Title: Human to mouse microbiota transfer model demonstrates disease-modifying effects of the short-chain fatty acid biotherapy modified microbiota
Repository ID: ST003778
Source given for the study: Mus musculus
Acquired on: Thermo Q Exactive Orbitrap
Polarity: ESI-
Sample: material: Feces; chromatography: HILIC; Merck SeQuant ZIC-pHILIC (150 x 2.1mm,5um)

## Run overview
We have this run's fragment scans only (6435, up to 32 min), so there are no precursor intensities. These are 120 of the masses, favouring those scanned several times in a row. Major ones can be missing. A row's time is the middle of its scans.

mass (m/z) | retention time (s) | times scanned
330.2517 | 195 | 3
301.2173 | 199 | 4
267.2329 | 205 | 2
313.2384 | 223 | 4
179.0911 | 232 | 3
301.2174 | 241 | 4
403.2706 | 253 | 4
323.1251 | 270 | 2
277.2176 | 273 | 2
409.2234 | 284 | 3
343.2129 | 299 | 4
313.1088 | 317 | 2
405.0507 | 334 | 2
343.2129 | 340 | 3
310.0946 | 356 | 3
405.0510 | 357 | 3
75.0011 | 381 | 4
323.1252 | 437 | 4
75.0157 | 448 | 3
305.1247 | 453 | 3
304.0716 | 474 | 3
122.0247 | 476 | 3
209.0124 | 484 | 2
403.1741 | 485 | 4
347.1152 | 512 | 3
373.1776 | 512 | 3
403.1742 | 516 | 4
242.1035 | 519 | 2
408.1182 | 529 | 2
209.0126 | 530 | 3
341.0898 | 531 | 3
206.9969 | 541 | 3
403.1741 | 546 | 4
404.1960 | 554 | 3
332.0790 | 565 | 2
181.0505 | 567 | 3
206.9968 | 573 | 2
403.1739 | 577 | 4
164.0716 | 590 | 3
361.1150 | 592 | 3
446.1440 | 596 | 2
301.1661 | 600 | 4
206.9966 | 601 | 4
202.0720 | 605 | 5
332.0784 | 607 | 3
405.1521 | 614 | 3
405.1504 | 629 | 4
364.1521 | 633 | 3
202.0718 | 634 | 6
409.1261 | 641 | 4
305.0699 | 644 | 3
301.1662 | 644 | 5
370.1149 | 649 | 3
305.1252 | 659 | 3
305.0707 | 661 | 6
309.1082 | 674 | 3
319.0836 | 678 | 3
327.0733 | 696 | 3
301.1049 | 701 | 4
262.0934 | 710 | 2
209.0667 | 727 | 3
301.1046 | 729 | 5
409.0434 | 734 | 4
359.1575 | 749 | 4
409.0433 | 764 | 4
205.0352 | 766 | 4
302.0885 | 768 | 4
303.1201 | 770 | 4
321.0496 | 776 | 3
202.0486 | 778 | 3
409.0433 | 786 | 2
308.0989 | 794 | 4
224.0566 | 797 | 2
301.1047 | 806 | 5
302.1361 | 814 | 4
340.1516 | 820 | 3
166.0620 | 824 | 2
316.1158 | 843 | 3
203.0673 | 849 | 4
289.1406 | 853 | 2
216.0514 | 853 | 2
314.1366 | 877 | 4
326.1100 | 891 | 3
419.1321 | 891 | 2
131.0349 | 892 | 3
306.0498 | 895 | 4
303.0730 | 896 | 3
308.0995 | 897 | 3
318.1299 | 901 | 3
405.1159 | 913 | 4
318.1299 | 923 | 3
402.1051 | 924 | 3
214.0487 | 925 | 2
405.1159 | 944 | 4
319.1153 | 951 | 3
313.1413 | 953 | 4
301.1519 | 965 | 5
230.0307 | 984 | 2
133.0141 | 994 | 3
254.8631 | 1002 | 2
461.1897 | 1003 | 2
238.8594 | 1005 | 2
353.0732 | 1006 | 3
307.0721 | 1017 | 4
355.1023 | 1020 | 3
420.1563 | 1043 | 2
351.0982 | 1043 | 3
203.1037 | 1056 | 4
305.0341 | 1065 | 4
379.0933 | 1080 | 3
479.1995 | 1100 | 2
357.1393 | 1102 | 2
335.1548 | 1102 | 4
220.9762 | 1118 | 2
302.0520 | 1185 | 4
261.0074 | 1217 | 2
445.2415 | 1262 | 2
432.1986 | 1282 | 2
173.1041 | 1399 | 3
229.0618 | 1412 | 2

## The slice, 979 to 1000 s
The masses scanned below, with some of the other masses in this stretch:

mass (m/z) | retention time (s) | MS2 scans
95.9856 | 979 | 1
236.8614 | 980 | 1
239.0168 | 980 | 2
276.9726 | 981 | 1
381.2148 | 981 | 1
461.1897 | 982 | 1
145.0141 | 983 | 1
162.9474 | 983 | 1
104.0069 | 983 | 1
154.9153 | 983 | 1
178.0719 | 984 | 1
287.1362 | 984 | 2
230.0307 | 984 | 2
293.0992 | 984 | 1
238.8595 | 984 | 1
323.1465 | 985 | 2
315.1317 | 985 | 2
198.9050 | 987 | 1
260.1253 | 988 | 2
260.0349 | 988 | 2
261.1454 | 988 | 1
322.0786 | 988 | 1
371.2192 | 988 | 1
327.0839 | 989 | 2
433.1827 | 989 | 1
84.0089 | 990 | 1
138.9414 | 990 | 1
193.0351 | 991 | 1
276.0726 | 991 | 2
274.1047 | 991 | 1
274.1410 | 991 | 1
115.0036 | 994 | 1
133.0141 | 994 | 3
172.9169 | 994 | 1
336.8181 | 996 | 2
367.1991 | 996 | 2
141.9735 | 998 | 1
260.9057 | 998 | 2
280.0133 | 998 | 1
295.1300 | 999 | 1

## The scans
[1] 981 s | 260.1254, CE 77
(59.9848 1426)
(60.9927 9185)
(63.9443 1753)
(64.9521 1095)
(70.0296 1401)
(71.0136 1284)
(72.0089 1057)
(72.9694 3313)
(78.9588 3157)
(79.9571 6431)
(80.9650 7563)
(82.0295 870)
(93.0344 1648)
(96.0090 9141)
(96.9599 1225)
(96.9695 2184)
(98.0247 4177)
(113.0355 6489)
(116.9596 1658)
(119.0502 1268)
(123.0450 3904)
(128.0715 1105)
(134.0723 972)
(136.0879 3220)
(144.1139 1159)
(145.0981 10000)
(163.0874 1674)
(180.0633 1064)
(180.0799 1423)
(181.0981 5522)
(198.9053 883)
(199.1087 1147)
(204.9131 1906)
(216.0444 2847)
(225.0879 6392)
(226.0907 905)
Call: Ion C10H18N3O5-, likely [M-H]- of C10H19N3O5; structure open.
Fragment ions: 60.9927 CHO3- | 70.0296 C3H4NO- | 71.0136 C3H3O2- | 72.0089 C2H2NO2- | 82.0295 C4H4NO- | 93.0344 C6H5O- | 96.0090 C4H2NO2- | 98.0247 C4H4NO2- | 113.0355 C4H5N2O2- | 119.0502 C8H7O- | 123.0450 C7H7O2- | 128.0715 C6H10NO2- | 134.0723 C7H8N3- | 136.0879 C7H10N3- | 144.1139 C6H14N3O- | 145.0981 C6H13N2O2- | 163.0874 C9H11N2O- | 180.0633 C4H10N3O5- loss of C6H8 | 181.0981 C9H13N2O2- loss of CH5NO3 | 199.1087 C9H15N2O3- loss of CH3NO2 | 225.0879 C10H13N2O4- loss of H2O + NH3
Ranked candidates for C10H19N3O5 [M-H]-: NC(CCCCNC(=O)C(N)CC(=O)O)C(=O)O, p=0.11 | N6-beta-Aspartyllysine, NC(CCCCNC(=O)CC(N)C(=O)O)C(=O)O, p=0.03 | not listed, p=0.86

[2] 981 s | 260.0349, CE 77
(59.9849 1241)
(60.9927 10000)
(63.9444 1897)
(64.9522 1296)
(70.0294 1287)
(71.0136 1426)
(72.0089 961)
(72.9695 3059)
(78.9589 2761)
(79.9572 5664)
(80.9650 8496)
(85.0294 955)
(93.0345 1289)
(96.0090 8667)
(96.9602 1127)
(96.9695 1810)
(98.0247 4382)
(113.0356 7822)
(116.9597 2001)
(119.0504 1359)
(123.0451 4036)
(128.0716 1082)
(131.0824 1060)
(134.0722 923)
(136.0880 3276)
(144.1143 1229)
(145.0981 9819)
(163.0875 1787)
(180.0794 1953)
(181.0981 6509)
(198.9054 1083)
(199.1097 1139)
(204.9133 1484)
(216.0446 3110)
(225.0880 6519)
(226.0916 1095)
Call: Precursor loses CO2 to 216.0446. Fragments with one fitting formula: 136.0880 C7H10N3-, 134.0722 C7H8N3-, 128.0716 C6H10NO2-, 123.0451 C7H7O2-, 113.0356 C4H5N2O2-, 98.0247 C4H4NO2-, 96.0090 C4H2NO2-, 93.0345 C6H5O-, 85.0294 C4H5O2-, 72.0089 C2H2NO2-, 71.0136 C3H3O2-, 70.0294 C3H4NO-. No formula scored well. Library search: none. The spectrum may be mixed.

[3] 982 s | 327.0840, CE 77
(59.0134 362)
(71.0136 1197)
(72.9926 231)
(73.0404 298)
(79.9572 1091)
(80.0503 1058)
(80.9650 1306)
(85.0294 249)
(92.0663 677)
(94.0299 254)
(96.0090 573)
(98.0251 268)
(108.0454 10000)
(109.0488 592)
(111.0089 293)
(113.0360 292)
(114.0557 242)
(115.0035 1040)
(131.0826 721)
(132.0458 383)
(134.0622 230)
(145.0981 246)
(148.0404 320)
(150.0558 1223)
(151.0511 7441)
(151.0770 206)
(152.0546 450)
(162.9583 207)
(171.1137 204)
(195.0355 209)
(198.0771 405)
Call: Precursor loses C6H8O6 to 151.0511. Fragments with one fitting formula: 131.0826 C5H11N2O2-, 115.0035 C4H3O4-, 108.0454 C6H6NO-, 96.0090 C4H2NO2-, 80.0503 C5H6N-, 71.0136 C3H3O2-. Ranked ion formulas (unconfirmed): C13H15N2O8-, score 0.21. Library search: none. The spectrum may be mixed.

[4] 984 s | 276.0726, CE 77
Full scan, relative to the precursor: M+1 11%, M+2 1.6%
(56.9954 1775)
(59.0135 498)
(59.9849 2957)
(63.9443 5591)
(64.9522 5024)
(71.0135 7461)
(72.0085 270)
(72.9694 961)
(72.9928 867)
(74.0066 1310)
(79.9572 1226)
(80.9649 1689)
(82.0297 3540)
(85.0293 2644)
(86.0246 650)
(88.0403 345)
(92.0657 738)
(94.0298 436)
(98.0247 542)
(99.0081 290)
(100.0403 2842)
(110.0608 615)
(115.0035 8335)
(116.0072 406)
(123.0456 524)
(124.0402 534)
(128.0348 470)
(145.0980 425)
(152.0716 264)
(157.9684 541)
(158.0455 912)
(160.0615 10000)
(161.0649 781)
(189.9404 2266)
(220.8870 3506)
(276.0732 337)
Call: The ion is C10H14NO8-. Another ion of the same compound would help confirm this.
Fragment ions: 59.0135 C2H3O2- | 71.0135 C3H3O2- | 72.9928 C2HO3- | 82.0297 C4H4NO- | 85.0293 C4H5O2- | 86.0246 C3H4NO2- | 94.0298 C5H4NO- | 98.0247 C4H4NO2- | 100.0403 C4H6NO2- | 110.0608 C6H8NO- | 115.0035 C4H3O4- | 123.0456 C7H7O2- | 124.0402 C6H6NO2- | 128.0348 C5H6NO3- | 158.0455 C6H8NO4- | 160.0615 C6H10NO4- | 276.0732 precursor

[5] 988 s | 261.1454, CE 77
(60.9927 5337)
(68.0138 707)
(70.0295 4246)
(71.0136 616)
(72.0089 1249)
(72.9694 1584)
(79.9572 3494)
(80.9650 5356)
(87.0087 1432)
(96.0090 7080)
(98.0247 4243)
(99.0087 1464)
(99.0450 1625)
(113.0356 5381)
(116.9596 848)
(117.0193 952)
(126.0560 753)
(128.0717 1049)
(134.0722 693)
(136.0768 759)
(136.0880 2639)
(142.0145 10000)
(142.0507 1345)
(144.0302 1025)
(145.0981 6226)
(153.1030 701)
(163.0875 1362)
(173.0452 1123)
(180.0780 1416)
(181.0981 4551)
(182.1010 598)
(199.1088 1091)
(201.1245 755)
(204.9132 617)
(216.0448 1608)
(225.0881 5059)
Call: Fragments with one fitting formula: 153.1030 C8H13N2O-, 145.0981 C6H13N2O2-, 144.0302 C5H6NO4-, 142.0507 C6H8NO3-, 136.0880 C7H10N3-, 134.0722 C7H8N3-, 128.0717 C6H10NO2-, 126.0560 C6H8NO2-, 117.0193 C4H5O4-, 113.0356 C4H5N2O2-, 99.0450 C5H7O2-, 99.0087 C4H3O3-, 98.0247 C4H4NO2-, 87.0087 C3H3O3-, 72.0089 C2H2NO2-, 71.0136 C3H3O2-, 70.0295 C3H4NO-, 68.0138 C3H2NO-. No formula scored well. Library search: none. The spectrum may be mixed.

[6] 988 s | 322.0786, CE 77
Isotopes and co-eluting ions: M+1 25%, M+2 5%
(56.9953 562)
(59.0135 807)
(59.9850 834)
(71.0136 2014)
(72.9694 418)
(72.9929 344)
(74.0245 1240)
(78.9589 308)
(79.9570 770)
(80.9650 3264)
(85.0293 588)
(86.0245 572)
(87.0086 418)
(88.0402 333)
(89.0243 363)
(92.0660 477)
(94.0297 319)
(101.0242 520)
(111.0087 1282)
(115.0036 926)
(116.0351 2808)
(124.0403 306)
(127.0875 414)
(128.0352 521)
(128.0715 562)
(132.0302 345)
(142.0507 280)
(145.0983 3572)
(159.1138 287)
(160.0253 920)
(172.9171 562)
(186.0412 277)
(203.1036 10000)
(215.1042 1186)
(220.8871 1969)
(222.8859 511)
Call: Fragments with one fitting formula: 128.0715 C6H10NO2-, 128.0352 C5H6NO3-, 116.0351 C4H6NO3-, 115.0036 C4H3O4-, 111.0087 C5H3O3-, 101.0242 C4H5O3-, 86.0245 C3H4NO2-, 85.0293 C4H5O2-, 74.0245 C2H4NO2-, 71.0136 C3H3O2-, 59.0135 C2H3O2-. No formula scored well. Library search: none.

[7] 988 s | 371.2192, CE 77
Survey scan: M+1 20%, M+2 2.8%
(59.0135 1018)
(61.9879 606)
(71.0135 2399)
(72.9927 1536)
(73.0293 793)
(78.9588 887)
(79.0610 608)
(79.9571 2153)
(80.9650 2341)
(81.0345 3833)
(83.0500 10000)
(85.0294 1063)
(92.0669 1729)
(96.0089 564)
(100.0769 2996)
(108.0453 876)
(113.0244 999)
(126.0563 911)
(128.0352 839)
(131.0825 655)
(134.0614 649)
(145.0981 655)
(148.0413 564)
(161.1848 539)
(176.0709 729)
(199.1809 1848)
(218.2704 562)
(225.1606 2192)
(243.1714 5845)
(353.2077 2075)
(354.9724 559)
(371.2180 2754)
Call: Ion C18H31N2O6-, likely [M-H]- of C18H32N2O6; structure open.
Fragment ions: 59.0135 C2H3O2- | 71.0135 C3H3O2- | 72.9927 C2HO3- | 73.0293 C3H5O2- | 81.0345 C5H5O- | 83.0500 C5H7O- | 85.0294 C4H5O2- | 96.0089 C4H2NO2- | 100.0769 C5H10NO- | 108.0453 C6H6NO- | 113.0244 C5H5O3- | 126.0563 C6H8NO2- | 128.0352 C5H6NO3- | 131.0825 C5H11N2O2- | 134.0614 C8H8NO- | 145.0981 C6H13N2O2- | 176.0709 C10H10NO2- | 199.1809 C11H23N2O- | 225.1606 C12H21N2O2- | 243.1714 C12H23N2O3- | 353.2077 C18H29N2O5- loss of H2O | 371.2180 precursor
Ranked candidates for C18H32N2O6 [M-H]-: O=C(O)CCCCC(=O)NCCCCCCNC(=O)CCCCC(=O)O, p=0.51 | not listed, p=0.49

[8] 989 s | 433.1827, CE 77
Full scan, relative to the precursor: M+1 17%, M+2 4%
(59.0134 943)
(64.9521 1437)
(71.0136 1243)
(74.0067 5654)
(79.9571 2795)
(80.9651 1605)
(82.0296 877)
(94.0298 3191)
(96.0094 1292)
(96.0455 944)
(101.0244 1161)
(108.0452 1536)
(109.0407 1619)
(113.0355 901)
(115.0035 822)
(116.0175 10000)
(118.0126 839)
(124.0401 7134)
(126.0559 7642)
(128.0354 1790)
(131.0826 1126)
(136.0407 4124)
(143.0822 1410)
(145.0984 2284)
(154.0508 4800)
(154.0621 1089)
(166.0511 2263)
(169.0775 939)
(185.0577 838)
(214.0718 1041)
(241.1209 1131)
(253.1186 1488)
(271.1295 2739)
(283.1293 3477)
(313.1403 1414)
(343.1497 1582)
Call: Precursor loses C6H10O5 to 271.1295, C6H12O6 to 253.1186. Fragments with one fitting formula: 169.0775 C11H9N2-, 154.0621 C6H8N3O2-, 154.0508 C7H8NO3-, 145.0984 C6H13N2O2-, 143.0822 C6H11N2O2-, 131.0826 C5H11N2O2-, 128.0354 C5H6NO3-, 126.0559 C6H8NO2-, 124.0401 C6H6NO2-, 115.0035 C4H3O4-, 113.0355 C4H5N2O2-, 109.0407 C5H5N2O-, 108.0452 C6H6NO-, 101.0244 C4H5O3-, 96.0455 C5H6NO-, 96.0094 C4H2NO2-, 94.0298 C5H4NO-, 82.0296 C4H4NO-, 71.0136 C3H3O2-, 59.0134 C2H3O2-. No formula scored well. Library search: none.

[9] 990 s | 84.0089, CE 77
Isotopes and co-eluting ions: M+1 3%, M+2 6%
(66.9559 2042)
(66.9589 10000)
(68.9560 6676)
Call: Ion C3H2NO2-, likely [M-H]- of C3H3NO2; structure open.

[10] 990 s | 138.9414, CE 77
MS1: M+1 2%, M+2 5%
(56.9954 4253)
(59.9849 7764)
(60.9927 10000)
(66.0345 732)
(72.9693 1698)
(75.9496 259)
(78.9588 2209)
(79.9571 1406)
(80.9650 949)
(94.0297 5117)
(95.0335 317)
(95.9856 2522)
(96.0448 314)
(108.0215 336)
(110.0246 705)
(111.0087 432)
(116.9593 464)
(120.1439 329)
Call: No formula scored well. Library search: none.

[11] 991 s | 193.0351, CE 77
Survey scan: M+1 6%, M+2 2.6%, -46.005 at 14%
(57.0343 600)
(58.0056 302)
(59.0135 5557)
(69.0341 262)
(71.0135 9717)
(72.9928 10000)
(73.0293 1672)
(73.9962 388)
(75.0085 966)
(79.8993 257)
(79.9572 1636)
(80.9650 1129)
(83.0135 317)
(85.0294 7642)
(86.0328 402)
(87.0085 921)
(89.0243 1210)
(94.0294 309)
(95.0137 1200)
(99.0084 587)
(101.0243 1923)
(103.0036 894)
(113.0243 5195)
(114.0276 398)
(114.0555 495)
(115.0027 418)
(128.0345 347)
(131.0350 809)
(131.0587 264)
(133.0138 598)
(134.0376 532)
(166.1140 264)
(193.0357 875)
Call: The ion is C6H9O7-.
Fragment ions: 57.0343 C3H5O- | 59.0135 C2H3O2- | 71.0135 C3H3O2- | 72.9928 C2HO3- | 73.0293 C3H5O2- | 75.0085 C2H3O3- | 85.0294 C4H5O2- | 87.0085 C3H3O3- | 89.0243 C3H5O3- | 95.0137 C5H3O2- | 99.0084 C4H3O3- loss of C2H6O4 | 101.0243 C4H5O3- loss of C2H4O4 | 103.0036 C3H3O4- loss of C3H6O3 | 113.0243 C5H5O3- loss of CH4O4 | 115.0027 C4H3O4- loss of C2H6O3 | 131.0350 C5H7O4- loss of CH2O3 | 133.0138 C4H5O5- loss of C2H4O2 | 193.0357 precursor

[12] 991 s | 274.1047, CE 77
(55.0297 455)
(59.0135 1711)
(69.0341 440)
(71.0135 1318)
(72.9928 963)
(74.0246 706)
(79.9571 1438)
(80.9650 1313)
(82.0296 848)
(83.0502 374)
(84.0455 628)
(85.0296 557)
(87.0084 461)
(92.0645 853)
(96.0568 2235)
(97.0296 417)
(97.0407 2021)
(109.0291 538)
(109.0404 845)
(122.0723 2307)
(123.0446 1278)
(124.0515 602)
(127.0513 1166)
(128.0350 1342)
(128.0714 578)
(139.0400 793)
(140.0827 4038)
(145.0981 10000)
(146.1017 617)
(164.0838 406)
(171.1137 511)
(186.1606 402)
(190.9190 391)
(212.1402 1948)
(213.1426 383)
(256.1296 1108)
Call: Ranked ion formulas (unconfirmed): C10H16N3O6-, score 0.55. If right, neutral C10H17N3O6, [M-H]-. If C10H16N3O6-: assigned product ions: 171.1137 C8H15N2O2-, 145.0981 C6H13N2O2-, 140.0827 C6H10N3O-, 139.0400 C7H7O3-, 128.0714 C6H10NO2-, 128.0350 C5H6NO3-, 127.0513 C5H7N2O2-, 124.0515 C5H6N3O-, 123.0446 C7H7O2-, 122.0723 C6H8N3-, 109.0404 C5H5N2O-, 109.0291 C6H5O2-, 97.0407 C4H5N2O-, 97.0296 C5H5O2-, 96.0568 C4H6N3-, 87.0084 C3H3O3-, 85.0296 C4H5O2-, 84.0455 C4H6NO-, 82.0296 C4H4NO-, 74.0246 C2H4NO2-, 72.9928 C2HO3-, 71.0135 C3H3O2-, 69.0341 C4H5O-, 59.0135 C2H3O2-, 55.0297 C2H3N2-. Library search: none. The spectrum may be mixed.

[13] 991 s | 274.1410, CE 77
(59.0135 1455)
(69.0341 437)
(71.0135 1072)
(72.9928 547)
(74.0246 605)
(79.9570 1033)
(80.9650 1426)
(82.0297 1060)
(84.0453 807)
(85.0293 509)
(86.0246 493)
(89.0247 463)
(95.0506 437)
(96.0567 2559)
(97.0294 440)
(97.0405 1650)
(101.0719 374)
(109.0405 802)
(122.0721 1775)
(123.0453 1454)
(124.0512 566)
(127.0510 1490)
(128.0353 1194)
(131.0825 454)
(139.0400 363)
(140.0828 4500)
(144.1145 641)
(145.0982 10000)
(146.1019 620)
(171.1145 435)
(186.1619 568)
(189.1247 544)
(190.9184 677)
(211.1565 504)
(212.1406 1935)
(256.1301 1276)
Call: Ion C11H20N3O5-, likely [M-H]- of C11H21N3O5; structure open. The spectrum may be mixed.
Fragment ions: 59.0135 C2H3O2- | 69.0341 C4H5O- | 71.0135 C3H3O2- | 72.9928 C2HO3- | 74.0246 C2H4NO2- | 82.0297 C4H4NO- | 84.0453 C4H6NO- | 85.0293 C4H5O2- | 86.0246 C3H4NO2- | 89.0247 C3H5O3- | 95.0506 C6H7O- | 96.0567 C4H6N3- | 97.0294 C5H5O2- | 97.0405 C4H5N2O- | 109.0405 C5H5N2O- | 122.0721 C6H8N3- | 123.0453 C7H7O2- | 127.0510 C5H7N2O2- | 128.0353 C5H6NO3- | 131.0825 C5H11N2O2- | 140.0828 C6H10N3O- | 144.1145 C6H14N3O- | 145.0982 C6H13N2O2- | 171.1145 C8H15N2O2- | 186.1619 C9H20N3O- loss of C2O4 | 189.1247 C8H17N2O3- loss of C3H3NO2 | 212.1406 C10H18N3O2- loss of CH2O3 | 256.1301 C11H18N3O4- loss of H2O
Ranked candidates for C11H21N3O5 [M-H]-: NC(CCCCNC(=O)CCC(N)C(=O)O)C(=O)O, p=0.19 | gamma-Glutamyllysine, NCCCCC(NC(=O)CCC(N)C(=O)O)C(=O)O, p=0.15 | H-Glu-Lys-OH, NCCCCC(NC(=O)C(N)CCC(=O)O)C(=O)O, p=0.05 | not listed, p=0.61

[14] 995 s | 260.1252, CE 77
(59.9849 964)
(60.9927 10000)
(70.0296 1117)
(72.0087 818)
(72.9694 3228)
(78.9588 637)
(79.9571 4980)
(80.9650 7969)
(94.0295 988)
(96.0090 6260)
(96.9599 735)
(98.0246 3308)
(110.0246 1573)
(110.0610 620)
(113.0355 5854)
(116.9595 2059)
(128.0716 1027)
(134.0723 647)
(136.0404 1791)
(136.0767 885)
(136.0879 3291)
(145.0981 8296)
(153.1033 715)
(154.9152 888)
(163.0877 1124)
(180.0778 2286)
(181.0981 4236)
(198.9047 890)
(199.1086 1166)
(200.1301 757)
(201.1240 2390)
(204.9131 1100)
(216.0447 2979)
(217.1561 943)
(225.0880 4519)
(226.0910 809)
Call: Ion C10H18N3O5-, likely [M-H]- of C10H19N3O5; structure open.
Fragment ions: 60.9927 CHO3- | 70.0296 C3H4NO- | 72.0087 C2H2NO2- | 94.0295 C5H4NO- | 96.0090 C4H2NO2- | 98.0246 C4H4NO2- | 110.0246 C5H4NO2- | 110.0610 C6H8NO- | 113.0355 C4H5N2O2- | 128.0716 C6H10NO2- | 134.0723 C7H8N3- | 136.0404 C7H6NO2- | 136.0767 C8H10NO- | 136.0879 C7H10N3- | 145.0981 C6H13N2O2- | 153.1033 C8H13N2O- | 163.0877 C9H11N2O- | 180.0778 C8H10N3O2- | 181.0981 C9H13N2O2- loss of CH5NO3 | 199.1086 C9H15N2O3- loss of CH3NO2 | 201.1240 C9H17N2O3- loss of CHNO2 | 225.0880 C10H13N2O4- loss of H2O + NH3
Ranked candidates for C10H19N3O5 [M-H]-: NC(CCCCNC(=O)C(N)CC(=O)O)C(=O)O, p=0.11 | N6-beta-Aspartyllysine, NC(CCCCNC(=O)CC(N)C(=O)O)C(=O)O, p=0.03 | not listed, p=0.86

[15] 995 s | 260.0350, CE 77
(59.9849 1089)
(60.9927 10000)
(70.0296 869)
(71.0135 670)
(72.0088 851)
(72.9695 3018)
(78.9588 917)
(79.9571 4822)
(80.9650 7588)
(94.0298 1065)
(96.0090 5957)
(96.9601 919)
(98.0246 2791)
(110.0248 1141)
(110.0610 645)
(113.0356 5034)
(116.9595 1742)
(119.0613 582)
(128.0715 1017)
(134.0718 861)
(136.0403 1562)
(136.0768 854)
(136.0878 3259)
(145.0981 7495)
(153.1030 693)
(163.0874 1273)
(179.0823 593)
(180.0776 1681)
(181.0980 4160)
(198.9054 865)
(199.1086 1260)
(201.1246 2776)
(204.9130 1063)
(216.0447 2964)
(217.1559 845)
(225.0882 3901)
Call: Fragments with one fitting formula: 136.0878 C7H10N3-, 136.0768 C8H10NO-, 134.0718 C7H8N3-, 128.0715 C6H10NO2-, 119.0613 C7H7N2-, 113.0356 C4H5N2O2-, 110.0610 C6H8NO-, 110.0248 C5H4NO2-, 98.0246 C4H4NO2-, 96.0090 C4H2NO2-, 94.0298 C5H4NO-, 72.0088 C2H2NO2-, 71.0135 C3H3O2-, 70.0296 C3H4NO-. No formula scored well. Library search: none. The spectrum may be mixed.

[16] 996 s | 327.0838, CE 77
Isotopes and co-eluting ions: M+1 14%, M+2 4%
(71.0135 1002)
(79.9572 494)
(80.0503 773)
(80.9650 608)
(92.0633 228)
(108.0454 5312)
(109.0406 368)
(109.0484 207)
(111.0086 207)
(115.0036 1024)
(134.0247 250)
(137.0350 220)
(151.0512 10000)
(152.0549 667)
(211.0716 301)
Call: Precursor loses C6H8O6 to 151.0512. Ranked ion formulas (unconfirmed): C13H15N2O8-, score 0.51. If right, neutral C13H16N2O8, [M-H]-. If C13H15N2O8-: fragments: 151.0512 C7H7N2O2-, 115.0036 C4H3O4-, 108.0454 C6H6NO-, 80.0503 C5H6N-, 71.0135 C3H3O2-. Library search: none.

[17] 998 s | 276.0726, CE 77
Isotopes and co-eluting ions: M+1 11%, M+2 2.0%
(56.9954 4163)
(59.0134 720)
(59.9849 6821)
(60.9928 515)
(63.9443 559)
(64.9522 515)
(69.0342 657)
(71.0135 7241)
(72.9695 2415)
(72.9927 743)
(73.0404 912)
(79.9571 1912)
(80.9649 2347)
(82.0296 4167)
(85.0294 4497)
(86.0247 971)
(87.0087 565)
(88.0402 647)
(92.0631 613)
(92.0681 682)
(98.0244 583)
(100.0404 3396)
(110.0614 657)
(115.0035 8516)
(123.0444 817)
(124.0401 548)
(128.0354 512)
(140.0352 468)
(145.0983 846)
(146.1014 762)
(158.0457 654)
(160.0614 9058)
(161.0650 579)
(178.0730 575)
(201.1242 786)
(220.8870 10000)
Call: Precursor loses C6H8O6 to 100.0404. Fragments with one fitting formula: 160.0614 C6H10NO4-, 158.0457 C6H8NO4-, 128.0354 C5H6NO3-, 124.0401 C6H6NO2-, 115.0035 C4H3O4-, 110.0614 C6H8NO-, 100.0404 C4H6NO2-, 98.0244 C4H4NO2-, 88.0402 C3H6NO2-, 87.0087 C3H3O3-, 86.0247 C3H4NO2-, 85.0294 C4H5O2-, 82.0296 C4H4NO-, 73.0404 C2H5N2O-, 72.9927 C2HO3-, 71.0135 C3H3O2-, 69.0342 C4H5O-, 59.0134 C2H3O2-. No formula scored well. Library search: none.

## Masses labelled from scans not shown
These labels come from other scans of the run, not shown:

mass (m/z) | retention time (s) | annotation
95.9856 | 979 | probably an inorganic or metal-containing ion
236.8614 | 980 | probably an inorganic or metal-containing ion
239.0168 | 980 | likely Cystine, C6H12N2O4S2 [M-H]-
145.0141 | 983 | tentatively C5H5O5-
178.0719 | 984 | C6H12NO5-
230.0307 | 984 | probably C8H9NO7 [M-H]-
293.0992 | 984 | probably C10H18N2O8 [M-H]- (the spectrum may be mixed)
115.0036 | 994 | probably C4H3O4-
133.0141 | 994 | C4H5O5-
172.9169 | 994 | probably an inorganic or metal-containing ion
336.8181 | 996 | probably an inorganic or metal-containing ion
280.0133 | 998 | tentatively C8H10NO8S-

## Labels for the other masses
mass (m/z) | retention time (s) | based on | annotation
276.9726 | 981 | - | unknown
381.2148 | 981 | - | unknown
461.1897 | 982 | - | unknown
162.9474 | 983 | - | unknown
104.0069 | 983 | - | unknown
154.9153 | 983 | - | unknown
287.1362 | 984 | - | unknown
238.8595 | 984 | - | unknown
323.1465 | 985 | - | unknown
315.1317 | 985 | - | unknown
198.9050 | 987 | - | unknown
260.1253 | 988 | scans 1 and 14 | probably C10H19N3O5 [M-H]-
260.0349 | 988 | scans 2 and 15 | unknown
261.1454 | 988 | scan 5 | unknown
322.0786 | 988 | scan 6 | unknown
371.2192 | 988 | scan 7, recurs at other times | probably C18H32N2O6 [M-H]- (perhaps background, or a peak's tail)
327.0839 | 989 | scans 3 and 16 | unknown
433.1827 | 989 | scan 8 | unknown
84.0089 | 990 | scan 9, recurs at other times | probably C3H3NO2 [M-H]- (perhaps background, or a peak's tail)
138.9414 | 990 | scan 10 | unknown
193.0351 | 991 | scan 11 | C6H9O7-
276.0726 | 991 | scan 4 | probably C10H14NO8-
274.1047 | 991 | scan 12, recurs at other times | unknown (perhaps background, or a peak's tail)
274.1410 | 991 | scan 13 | probably C11H21N3O5 [M-H]- (the spectrum may be mixed)
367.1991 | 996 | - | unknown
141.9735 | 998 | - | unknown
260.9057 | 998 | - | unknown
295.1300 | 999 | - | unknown